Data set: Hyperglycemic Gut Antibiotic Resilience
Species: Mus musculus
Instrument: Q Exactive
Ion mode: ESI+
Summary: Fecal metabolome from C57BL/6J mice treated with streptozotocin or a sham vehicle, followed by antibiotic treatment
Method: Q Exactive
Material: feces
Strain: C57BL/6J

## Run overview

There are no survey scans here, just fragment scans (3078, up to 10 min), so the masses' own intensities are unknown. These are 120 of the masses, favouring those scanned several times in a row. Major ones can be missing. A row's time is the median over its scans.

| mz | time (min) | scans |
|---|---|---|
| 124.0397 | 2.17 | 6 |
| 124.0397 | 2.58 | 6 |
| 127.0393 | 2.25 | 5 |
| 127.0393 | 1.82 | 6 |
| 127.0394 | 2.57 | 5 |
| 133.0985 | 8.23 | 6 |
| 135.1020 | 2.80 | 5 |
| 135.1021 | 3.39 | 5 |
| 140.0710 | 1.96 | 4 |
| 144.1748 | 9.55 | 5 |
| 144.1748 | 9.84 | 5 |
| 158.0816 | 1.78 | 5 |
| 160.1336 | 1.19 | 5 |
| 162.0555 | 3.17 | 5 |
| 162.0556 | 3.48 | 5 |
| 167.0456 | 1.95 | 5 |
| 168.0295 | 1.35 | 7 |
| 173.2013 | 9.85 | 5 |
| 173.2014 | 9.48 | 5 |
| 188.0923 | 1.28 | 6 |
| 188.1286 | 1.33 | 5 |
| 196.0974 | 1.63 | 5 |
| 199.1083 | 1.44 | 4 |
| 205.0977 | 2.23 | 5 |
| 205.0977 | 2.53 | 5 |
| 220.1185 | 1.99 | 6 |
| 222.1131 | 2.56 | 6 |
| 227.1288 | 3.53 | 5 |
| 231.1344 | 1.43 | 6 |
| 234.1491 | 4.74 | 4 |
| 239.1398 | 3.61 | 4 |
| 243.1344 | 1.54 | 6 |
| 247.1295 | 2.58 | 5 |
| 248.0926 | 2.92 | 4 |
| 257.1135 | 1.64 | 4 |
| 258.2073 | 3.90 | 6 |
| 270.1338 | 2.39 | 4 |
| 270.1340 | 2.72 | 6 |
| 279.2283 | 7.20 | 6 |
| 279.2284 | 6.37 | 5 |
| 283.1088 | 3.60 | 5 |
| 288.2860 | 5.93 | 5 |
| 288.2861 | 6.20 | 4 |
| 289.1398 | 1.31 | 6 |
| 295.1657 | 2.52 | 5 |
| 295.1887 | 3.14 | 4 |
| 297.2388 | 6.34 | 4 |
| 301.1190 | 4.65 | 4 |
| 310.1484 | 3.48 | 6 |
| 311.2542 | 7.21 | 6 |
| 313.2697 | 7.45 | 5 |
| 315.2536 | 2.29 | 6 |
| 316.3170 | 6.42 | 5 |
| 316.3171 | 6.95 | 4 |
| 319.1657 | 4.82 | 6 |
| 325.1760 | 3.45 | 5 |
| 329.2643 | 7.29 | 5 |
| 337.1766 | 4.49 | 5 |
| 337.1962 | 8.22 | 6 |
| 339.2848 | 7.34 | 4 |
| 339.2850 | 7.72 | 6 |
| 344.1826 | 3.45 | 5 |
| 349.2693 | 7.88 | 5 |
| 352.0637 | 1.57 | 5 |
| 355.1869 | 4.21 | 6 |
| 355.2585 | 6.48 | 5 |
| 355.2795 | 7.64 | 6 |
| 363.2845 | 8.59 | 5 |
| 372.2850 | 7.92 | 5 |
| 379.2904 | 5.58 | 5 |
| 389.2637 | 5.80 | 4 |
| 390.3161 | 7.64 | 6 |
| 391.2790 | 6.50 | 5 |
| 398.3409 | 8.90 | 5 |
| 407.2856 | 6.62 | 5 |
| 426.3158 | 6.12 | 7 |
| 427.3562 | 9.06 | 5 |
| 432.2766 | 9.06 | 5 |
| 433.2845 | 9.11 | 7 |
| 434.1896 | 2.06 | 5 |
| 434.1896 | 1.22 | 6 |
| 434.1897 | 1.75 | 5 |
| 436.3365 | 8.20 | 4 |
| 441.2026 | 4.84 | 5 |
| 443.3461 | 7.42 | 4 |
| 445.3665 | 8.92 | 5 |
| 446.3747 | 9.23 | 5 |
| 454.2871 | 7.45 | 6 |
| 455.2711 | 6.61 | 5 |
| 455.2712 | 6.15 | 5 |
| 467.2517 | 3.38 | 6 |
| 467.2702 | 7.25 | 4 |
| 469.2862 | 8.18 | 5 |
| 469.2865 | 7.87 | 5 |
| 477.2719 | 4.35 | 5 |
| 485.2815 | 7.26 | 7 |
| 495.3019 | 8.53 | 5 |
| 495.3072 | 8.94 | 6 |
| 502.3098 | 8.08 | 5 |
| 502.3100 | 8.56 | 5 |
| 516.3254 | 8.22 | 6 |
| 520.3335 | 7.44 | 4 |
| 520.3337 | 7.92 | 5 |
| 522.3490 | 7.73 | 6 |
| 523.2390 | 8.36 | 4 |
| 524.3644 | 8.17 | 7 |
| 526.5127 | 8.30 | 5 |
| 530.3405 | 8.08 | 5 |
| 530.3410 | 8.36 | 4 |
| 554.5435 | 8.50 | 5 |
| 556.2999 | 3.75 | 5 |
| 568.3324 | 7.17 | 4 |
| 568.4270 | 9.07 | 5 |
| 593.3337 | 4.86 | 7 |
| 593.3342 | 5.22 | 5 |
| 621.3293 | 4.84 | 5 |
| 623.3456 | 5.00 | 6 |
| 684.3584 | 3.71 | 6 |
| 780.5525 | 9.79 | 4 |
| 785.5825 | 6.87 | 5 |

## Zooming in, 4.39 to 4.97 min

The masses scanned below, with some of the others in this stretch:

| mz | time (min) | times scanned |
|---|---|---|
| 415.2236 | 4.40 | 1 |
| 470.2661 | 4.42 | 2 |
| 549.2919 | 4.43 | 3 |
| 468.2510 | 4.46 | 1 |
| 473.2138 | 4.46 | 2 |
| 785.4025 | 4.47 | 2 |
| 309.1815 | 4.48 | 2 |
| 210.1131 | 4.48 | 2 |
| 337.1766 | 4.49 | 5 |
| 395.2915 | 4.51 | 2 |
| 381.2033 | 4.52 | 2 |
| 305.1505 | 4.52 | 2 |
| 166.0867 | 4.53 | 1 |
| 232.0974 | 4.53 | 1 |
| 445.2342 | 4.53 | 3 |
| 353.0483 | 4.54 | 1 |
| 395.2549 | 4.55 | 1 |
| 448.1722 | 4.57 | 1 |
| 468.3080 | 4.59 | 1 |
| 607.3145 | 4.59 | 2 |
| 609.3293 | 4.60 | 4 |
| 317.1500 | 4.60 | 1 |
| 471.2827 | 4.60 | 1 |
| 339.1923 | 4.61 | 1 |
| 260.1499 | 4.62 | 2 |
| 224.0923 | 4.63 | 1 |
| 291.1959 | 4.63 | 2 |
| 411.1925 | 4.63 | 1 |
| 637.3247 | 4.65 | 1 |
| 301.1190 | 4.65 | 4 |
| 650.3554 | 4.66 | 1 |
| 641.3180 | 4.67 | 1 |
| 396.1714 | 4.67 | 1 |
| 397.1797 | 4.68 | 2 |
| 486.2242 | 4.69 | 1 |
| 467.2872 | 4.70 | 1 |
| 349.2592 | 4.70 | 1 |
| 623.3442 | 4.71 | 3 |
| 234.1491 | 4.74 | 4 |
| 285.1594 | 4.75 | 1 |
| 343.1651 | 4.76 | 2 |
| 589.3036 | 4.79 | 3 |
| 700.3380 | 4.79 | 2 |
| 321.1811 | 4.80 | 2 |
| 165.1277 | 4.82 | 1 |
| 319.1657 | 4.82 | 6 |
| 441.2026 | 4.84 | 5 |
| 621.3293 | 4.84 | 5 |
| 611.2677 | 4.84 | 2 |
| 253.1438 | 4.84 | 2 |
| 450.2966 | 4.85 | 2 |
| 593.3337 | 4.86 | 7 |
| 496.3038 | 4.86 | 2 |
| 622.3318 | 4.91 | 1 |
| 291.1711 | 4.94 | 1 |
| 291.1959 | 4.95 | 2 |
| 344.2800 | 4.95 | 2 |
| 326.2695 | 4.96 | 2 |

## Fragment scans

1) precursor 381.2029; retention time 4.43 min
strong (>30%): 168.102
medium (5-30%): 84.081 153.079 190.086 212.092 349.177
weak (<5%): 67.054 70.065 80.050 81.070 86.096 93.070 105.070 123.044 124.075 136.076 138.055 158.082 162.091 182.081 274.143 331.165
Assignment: Small ions: 84.081 C5H10N+. Formula candidates: C19H29N2O6+ 0.19.

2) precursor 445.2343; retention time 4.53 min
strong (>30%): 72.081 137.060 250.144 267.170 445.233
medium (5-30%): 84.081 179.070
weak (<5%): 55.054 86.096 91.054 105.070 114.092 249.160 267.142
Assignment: Tentatively JBIR-94, COc1cc(CCC(=O)NCCCCNC(=O)CCc2ccc(O)c(OC)c2)ccc1O (C24H32N2O6, [M+H]+).
Assigned peaks:
72.081 C4H10N+
84.081 C5H10N+
137.060 C8H9O2+
179.070 C10H11O3+
250.144 C14H20NO3+
267.170 C14H23N2O3+
445.233 C24H33N2O6+ (precursor)
Ranked candidates for C24H32N2O6 [M+H]+:
JBIR-94, COc1cc(CCC(=O)NCCCCNC(=O)CCc2ccc(O)c(OC)c2)ccc1O, p=68%
not listed, p=32%

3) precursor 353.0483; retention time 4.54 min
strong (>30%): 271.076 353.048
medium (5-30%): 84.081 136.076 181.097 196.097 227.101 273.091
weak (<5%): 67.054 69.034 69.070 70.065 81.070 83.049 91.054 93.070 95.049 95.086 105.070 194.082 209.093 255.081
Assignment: Losses from the precursor: SO3 to 273.091. Small ions: 105.070 C8H9+, 95.086 C7H11+, 93.070 C7H9+, 91.054 C7H7+, 84.081 C5H10N+, 81.070 C6H9+, 70.065 C4H8N+, 69.070 C5H9+, 67.054 C5H7+. Formula candidates: C11H17N2O7S2+ 0.29.

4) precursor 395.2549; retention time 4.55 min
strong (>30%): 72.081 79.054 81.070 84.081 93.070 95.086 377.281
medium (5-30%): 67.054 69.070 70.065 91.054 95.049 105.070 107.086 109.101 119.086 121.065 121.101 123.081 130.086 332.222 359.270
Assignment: Small ions: 121.101 C9H13+, 119.086 C9H11+, 109.101 C8H13+, 107.086 C8H11+, 105.070 C8H9+, 95.086 C7H11+, 93.070 C7H9+, 91.054 C7H7+, 84.081 C5H10N+, 81.070 C6H9+, 79.054 C6H7+, 72.081 C4H10N+, 70.065 C4H8N+, 69.070 C5H9+, 67.054 C5H7+.

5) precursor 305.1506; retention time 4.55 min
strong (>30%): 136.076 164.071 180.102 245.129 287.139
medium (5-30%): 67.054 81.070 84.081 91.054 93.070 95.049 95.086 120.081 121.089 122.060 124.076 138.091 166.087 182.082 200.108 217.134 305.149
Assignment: C16H21N2O4+; most likely C16H20N2O4 as [M+H]+. No structure assigned.
Assigned peaks:
67.054 C5H7+
81.070 C6H9+
84.081 C5H10N+
91.054 C7H7+
93.070 C7H9+
95.049 C6H7O+
95.086 C7H11+
120.081 C8H10N+
122.060 C7H8NO+
124.076 C7H10NO+
136.076 C8H10NO+
138.091 C8H12NO+
164.071 C9H10NO2+
166.087 C9H12NO2+
180.102 C10H14NO2+
182.082 C9H12NO3+
200.108 C13H14NO+
217.134 C13H17N2O+
245.129 C14H17N2O2+
287.139 C16H19N2O3+
305.149 C16H21N2O4+ (precursor)

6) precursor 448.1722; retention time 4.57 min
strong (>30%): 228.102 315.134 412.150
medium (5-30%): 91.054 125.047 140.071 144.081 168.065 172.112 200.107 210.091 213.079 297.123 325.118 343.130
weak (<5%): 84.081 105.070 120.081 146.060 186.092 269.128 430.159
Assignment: Tentative composition C24H27NNaO6+. This ion alone may not settle the call.
Assigned peaks:
84.081 C5H10N+
91.054 C7H7+
105.070 C8H9+
140.071 C7H10NO2+
144.081 C10H10N+
146.060 C9H8NO+
168.065 C8H10NO3+
172.112 C12H14N+
200.107 C13H14NO+
228.102 C14H14NO2+
297.123 C20H18NaO+
315.134 C20H20NaO2+
325.118 C21H18NaO2+
343.130 C21H20NaO3+

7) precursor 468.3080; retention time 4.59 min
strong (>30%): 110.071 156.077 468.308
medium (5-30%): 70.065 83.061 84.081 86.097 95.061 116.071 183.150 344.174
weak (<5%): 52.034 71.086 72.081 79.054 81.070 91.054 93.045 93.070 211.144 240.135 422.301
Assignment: Tentative composition C24H42N3O6+. Likely class: Carboxylic acids and derivatives.
Assigned peaks:
70.065 C4H8N+
83.061 C4H7N2+
84.081 C5H10N+
86.097 C5H12N+
93.045 C5H5N2+
93.070 C7H9+
95.061 C5H7N2+
110.071 C5H8N3+
116.071 C5H10NO2+
156.077 C6H10N3O2+
183.150 C10H19N2O+
422.301 C23H40N3O4+
468.308 C24H42N3O6+ (precursor)

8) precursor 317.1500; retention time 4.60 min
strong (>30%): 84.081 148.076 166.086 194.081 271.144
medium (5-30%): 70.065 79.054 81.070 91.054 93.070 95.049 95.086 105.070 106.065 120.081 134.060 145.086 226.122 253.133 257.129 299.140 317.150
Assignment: C17H21N2O4+; most likely C17H20N2O4 as [M+H]+. No structure assigned. A better scan would help confirm this.
Assigned peaks:
70.065 C4H8N+
79.054 C6H7+
81.070 C6H9+
84.081 C5H10N+
91.054 C7H7+
93.070 C7H9+
95.049 C6H7O+
95.086 C7H11+
105.070 C8H9+
106.065 C7H8N+
120.081 C8H10N+
134.060 C8H8NO+
145.086 C7H13O3+
148.076 C9H10NO+
166.086 C9H12NO2+
194.081 C10H12NO3+
226.122 C15H16NO+
253.133 C16H17N2O+
257.129 C15H17N2O2+
271.144 C16H19N2O2+
299.140 C17H19N2O3+
317.150 C17H21N2O4+ (precursor)
Ranked candidates for C17H20N2O4 [M+H]+:
Cc1c(C=O)[nH]c(Cc2[nH]c(C=O)c(C)c2CCC(=O)O)c1C (in silico), p=12%
Cc1c(C=O)[nH]c(Cc2[nH]c(C=O)c(CCC(=O)O)c2C)c1C (in silico), p=3%
not listed, p=85%

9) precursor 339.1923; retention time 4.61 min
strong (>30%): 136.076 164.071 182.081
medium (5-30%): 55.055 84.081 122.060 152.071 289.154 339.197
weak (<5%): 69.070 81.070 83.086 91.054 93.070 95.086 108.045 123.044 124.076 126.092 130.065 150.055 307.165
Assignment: Tentative composition C17H27N2O5+. This ion alone may not settle the call.
Assigned peaks:
55.055 C4H7+
81.070 C6H9+
83.086 C6H11+
84.081 C5H10N+
122.060 C7H8NO+
126.092 C7H12NO+
136.076 C8H10NO+
150.055 C8H8NO2+
152.071 C8H10NO2+
164.071 C9H10NO2+
182.081 C9H12NO3+
289.154 C16H21N2O3+

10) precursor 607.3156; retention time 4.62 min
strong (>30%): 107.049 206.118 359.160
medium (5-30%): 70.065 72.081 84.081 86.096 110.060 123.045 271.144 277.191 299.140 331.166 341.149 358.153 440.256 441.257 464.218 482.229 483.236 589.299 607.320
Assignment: Tentative composition C33H43N4O7+.
Assigned peaks:
70.065 C4H8N+
72.081 C4H10N+
84.081 C5H10N+
86.096 C5H12N+
107.049 C7H7O+
110.060 C6H8NO+
123.045 C7H7O2+
206.118 C12H16NO2+
271.144 C16H19N2O2+
277.191 C16H25N2O2+
299.140 C17H19N2O3+
331.166 C18H23N2O4+
341.149 C19H21N2O4+
359.160 C19H23N2O5+
482.229 C26H32N3O6+
483.236 C28H35O7+
589.299 C33H41N4O6+
607.320 C33H43N4O7+ (precursor)

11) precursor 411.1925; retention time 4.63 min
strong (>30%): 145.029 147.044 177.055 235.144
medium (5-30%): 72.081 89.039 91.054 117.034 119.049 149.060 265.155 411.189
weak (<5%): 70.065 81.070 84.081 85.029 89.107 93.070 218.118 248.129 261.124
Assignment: Likely COc1cc(C=CC(=O)NCCCCNC(=O)C=Cc2ccc(O)cc2)ccc1O (C23H26N2O5, [M+H]+). Likely class: Cinnamic acids and derivatives.
Assigned peaks:
72.081 C4H10N+
84.081 C5H10N+
89.039 C7H5+
91.054 C7H7+ benzyl/tropylium
117.034 C8H5O+
119.049 C8H7O+ (*C=Cc1ccc(O)cc1)
145.029 C9H5O2+
147.044 C9H7O2+ coumaroyl acylium
149.060 C9H9O2+
177.055 C10H9O3+ feruloyl acylium
218.118 C13H16NO2+ (*CCCCNC(=O)C=Cc1ccc(O)cc1)
235.144 C13H19N2O2+ (*NCCCCNC(=O)C=Cc1ccc(O)cc1)
265.155 C14H21N2O3+
411.189 C23H27N2O5+ (precursor)
Ranked candidates for C23H26N2O5 [M+H]+:
COc1cc(C=CC(=O)NCCCCNC(=O)C=Cc2ccc(O)cc2)ccc1O, p=73%
Coumaroyl feruloylputrescine, COc1cc(C=CC(=O)N(CCCCN)C(=O)C=Cc2ccc(O)cc2)ccc1O, p=4%
not listed, p=23%

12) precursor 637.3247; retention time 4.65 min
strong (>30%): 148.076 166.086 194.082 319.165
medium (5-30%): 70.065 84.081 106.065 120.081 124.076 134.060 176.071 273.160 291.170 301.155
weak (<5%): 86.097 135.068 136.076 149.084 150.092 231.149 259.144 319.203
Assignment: Tentative composition C34H45N4O8+.
Assigned peaks:
70.065 C4H8N+
84.081 C5H10N+
86.097 C5H12N+
106.065 C7H8N+
120.081 C8H10N+
124.076 C7H10NO+
134.060 C8H8NO+
148.076 C9H10NO+
150.092 C9H12NO+
166.086 C9H12NO2+
176.071 C10H10NO2+
194.082 C10H12NO3+
259.144 C15H19N2O2+
273.160 C16H21N2O2+
291.170 C16H23N2O3+
301.155 C17H21N2O3+
319.165 C17H23N2O4+

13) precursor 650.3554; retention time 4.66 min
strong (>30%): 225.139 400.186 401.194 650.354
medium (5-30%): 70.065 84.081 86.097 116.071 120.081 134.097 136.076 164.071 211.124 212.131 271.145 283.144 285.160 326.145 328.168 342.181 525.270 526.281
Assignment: Tentative composition C35H48N5O7+.
Assigned peaks:
70.065 C4H8N+
84.081 C5H10N+
86.097 C5H12N+
116.071 C5H10NO2+
120.081 C8H10N+
134.097 C9H12N+
136.076 C8H10NO+
164.071 C9H10NO2+
211.124 C14H15N2+
225.139 C15H17N2+
271.145 C16H19N2O2+
283.144 C17H19N2O2+
285.160 C17H21N2O2+
326.145 C13H20N5O5+
342.181 C19H24N3O3+
525.270 C28H37N4O6+
526.281 C30H40NO7+
650.354 C35H48N5O7+ (precursor)

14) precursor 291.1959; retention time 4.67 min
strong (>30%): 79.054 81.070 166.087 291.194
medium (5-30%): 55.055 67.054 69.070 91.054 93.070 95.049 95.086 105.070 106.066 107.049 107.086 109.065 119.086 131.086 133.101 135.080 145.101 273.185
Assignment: The ion is C18H27O3+.
Assigned peaks:
55.055 C4H7+
67.054 C5H7+
69.070 C5H9+
79.054 C6H7+
81.070 C6H9+
91.054 C7H7+
93.070 C7H9+
95.049 C6H7O+
95.086 C7H11+
105.070 C8H9+
107.049 C7H7O+
107.086 C8H11+
109.065 C7H9O+
119.086 C9H11+
131.086 C10H11+
133.101 C10H13+
135.080 C9H11O+
145.101 C11H13+
273.185 C18H25O2+
291.194 C18H27O3+ (precursor)

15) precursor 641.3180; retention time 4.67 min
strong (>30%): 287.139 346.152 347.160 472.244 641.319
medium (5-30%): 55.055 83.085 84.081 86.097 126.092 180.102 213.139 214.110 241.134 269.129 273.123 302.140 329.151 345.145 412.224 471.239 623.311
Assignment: Small ions: 86.097 C5H12N+, 84.081 C5H10N+, 83.085 C6H11+, 55.055 C4H7+. Formula candidates: C33H45N4O9+ 0.10.

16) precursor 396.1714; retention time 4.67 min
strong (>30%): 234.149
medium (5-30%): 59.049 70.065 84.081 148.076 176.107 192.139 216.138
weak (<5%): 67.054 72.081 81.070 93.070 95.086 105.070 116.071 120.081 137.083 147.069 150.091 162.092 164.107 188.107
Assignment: Small ions: 84.081 C5H10N+, 70.065 C4H8N+, 59.049 C3H7O+. Formula candidates: C25H22N3O2+ 0.31.

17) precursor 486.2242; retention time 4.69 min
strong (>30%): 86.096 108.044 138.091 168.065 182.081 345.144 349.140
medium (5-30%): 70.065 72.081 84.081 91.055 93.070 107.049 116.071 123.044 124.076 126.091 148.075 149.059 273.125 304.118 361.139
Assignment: Tentative composition C25H32N3O7+.
Assigned peaks:
70.065 C4H8N+
72.081 C4H10N+
84.081 C5H10N+
86.096 C5H12N+
91.055 C7H7+
93.070 C7H9+
107.049 C7H7O+
108.044 C6H6NO+
116.071 C5H10NO2+
123.044 C7H7O2+
124.076 C7H10NO+
126.091 C7H12NO+
138.091 C8H12NO+
148.075 C9H10NO+
149.059 C9H9O2+
168.065 C8H10NO3+
182.081 C9H12NO3+
273.125 C15H17N2O3+
304.118 C16H18NO5+
345.144 C18H21N2O5+
349.140 C17H21N2O6+
361.139 C18H21N2O6+

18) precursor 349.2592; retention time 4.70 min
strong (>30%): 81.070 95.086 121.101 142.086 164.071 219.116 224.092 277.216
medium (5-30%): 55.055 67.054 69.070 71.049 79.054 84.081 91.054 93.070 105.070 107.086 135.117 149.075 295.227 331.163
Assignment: Losses from the precursor: 3 H2O to 295.227. Small ions: 135.117 C10H15+, 121.101 C9H13+, 107.086 C8H11+, 105.070 C8H9+, 95.086 C7H11+, 93.070 C7H9+, 91.054 C7H7+, 84.081 C5H10N+, 81.070 C6H9+, 79.054 C6H7+, 69.070 C5H9+, 67.054 C5H7+, 55.055 C4H7+.

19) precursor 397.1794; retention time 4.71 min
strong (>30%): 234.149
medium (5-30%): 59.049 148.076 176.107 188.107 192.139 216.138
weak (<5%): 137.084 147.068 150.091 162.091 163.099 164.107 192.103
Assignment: Tentative composition C19H29N2O5S+.
Assigned peaks:
59.049 C3H7O+
148.076 C9H10NO+
150.091 C9H12NO+
176.107 C11H14NO+
188.107 C12H14NO+
192.139 C12H18NO+
216.138 C14H18NO+
234.149 C14H20NO2+

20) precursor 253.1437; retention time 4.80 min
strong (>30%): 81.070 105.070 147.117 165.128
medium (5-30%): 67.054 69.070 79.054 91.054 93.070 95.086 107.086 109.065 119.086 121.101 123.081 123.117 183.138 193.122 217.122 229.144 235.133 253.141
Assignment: The ion is C14H21O4+. A better scan would help confirm this.
Assigned peaks:
67.054 C5H7+
69.070 C5H9+
79.054 C6H7+
81.070 C6H9+
91.054 C7H7+
93.070 C7H9+
95.086 C7H11+
105.070 C8H9+
107.086 C8H11+
109.065 C7H9O+
119.086 C9H11+
121.101 C9H13+
123.081 C8H11O+
123.117 C9H15+
147.117 C11H15+
165.128 C11H17O+
183.138 C11H19O2+
193.122 C12H17O2+
217.122 C14H17O2+
235.133 C14H19O3+
253.141 C14H21O4+ (precursor)

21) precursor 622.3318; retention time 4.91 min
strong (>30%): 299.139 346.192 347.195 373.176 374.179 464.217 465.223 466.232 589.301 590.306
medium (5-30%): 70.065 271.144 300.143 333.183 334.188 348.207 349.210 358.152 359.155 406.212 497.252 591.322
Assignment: Losses from the precursor: CH4O to 590.306. Small ions: 70.065 C4H8N+.

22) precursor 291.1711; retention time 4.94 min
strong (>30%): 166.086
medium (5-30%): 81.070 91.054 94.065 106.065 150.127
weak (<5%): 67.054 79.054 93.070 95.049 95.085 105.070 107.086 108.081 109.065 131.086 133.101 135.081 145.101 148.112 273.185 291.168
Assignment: C16H23N2O3+; most likely C16H22N2O3 as [M+H]+. No structure assigned. A better scan would help confirm this.
Assigned peaks:
67.054 C5H7+
79.054 C6H7+
81.070 C6H9+
91.054 C7H7+
93.070 C7H9+
94.065 C6H8N+
105.070 C8H9+
106.065 C7H8N+
109.065 C7H9O+
150.127 C10H16N+
166.086 C9H12NO2+
291.168 C16H23N2O3+ (precursor)

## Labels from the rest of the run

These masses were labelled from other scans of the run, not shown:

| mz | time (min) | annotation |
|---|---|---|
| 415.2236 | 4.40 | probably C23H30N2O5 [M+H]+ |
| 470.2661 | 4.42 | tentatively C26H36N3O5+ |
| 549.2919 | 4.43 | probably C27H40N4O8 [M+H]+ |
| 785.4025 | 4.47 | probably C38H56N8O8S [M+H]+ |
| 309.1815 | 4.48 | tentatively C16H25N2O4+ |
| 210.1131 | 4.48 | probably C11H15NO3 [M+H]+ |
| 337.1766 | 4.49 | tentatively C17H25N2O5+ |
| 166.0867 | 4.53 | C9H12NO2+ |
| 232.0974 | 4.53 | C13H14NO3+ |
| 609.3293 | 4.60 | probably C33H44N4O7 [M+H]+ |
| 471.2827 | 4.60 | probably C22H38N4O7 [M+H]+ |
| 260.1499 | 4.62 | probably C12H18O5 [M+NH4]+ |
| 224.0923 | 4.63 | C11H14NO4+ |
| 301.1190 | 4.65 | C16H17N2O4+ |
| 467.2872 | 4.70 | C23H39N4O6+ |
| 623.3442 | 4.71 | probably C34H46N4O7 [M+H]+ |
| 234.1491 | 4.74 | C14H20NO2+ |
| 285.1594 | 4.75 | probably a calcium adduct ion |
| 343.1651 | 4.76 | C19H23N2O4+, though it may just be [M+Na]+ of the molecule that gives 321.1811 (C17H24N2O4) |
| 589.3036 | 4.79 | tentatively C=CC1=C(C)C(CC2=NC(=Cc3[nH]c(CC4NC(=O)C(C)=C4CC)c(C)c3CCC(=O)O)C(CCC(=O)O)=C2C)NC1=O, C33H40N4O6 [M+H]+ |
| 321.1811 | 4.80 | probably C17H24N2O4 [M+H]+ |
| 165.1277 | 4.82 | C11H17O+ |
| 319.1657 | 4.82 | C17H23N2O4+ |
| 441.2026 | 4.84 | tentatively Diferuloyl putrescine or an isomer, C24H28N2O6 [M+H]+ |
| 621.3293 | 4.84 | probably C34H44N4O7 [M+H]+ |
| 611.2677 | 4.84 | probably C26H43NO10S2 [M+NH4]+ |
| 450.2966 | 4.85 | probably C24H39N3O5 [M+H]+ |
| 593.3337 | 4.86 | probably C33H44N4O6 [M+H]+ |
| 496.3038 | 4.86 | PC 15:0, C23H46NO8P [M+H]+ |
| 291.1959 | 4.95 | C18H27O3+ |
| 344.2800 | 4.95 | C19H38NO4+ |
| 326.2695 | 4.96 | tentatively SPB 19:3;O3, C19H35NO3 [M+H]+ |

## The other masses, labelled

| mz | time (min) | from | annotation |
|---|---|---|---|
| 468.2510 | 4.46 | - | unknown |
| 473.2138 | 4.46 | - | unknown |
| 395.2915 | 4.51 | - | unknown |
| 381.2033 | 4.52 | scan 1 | unknown |
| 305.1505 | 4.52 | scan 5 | probably C16H20N2O4 [M+H]+ |
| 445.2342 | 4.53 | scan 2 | tentatively JBIR-94, C24H32N2O6 [M+H]+ |
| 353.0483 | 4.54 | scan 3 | unknown |
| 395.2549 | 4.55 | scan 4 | unknown |
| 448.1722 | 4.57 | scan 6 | tentatively C24H27NNaO6+ |
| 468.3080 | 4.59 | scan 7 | tentatively C24H42N3O6+ |
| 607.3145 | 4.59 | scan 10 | tentatively C33H43N4O7+ |
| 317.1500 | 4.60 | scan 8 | probably C17H20N2O4 [M+H]+ |
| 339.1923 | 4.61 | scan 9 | tentatively C17H27N2O5+ |
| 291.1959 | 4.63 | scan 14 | C18H27O3+ |
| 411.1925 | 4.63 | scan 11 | likely COc1cc(C=CC(=O)NCCCCNC(=O)C=Cc2ccc(O)cc2)ccc1O, C23H26N2O5 [M+H]+ |
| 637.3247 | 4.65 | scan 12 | tentatively C34H45N4O8+ |
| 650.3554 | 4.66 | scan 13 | tentatively C35H48N5O7+ |
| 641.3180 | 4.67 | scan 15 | unknown |
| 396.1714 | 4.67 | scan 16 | unknown |
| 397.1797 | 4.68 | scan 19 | tentatively C19H29N2O5S+ |
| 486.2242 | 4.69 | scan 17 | tentatively C25H32N3O7+ |
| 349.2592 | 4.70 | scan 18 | unknown |
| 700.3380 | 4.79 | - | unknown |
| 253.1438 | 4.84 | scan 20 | probably C14H21O4+ |
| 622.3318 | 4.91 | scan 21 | unknown |
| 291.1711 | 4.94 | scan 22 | probably C16H22N2O3 [M+H]+ |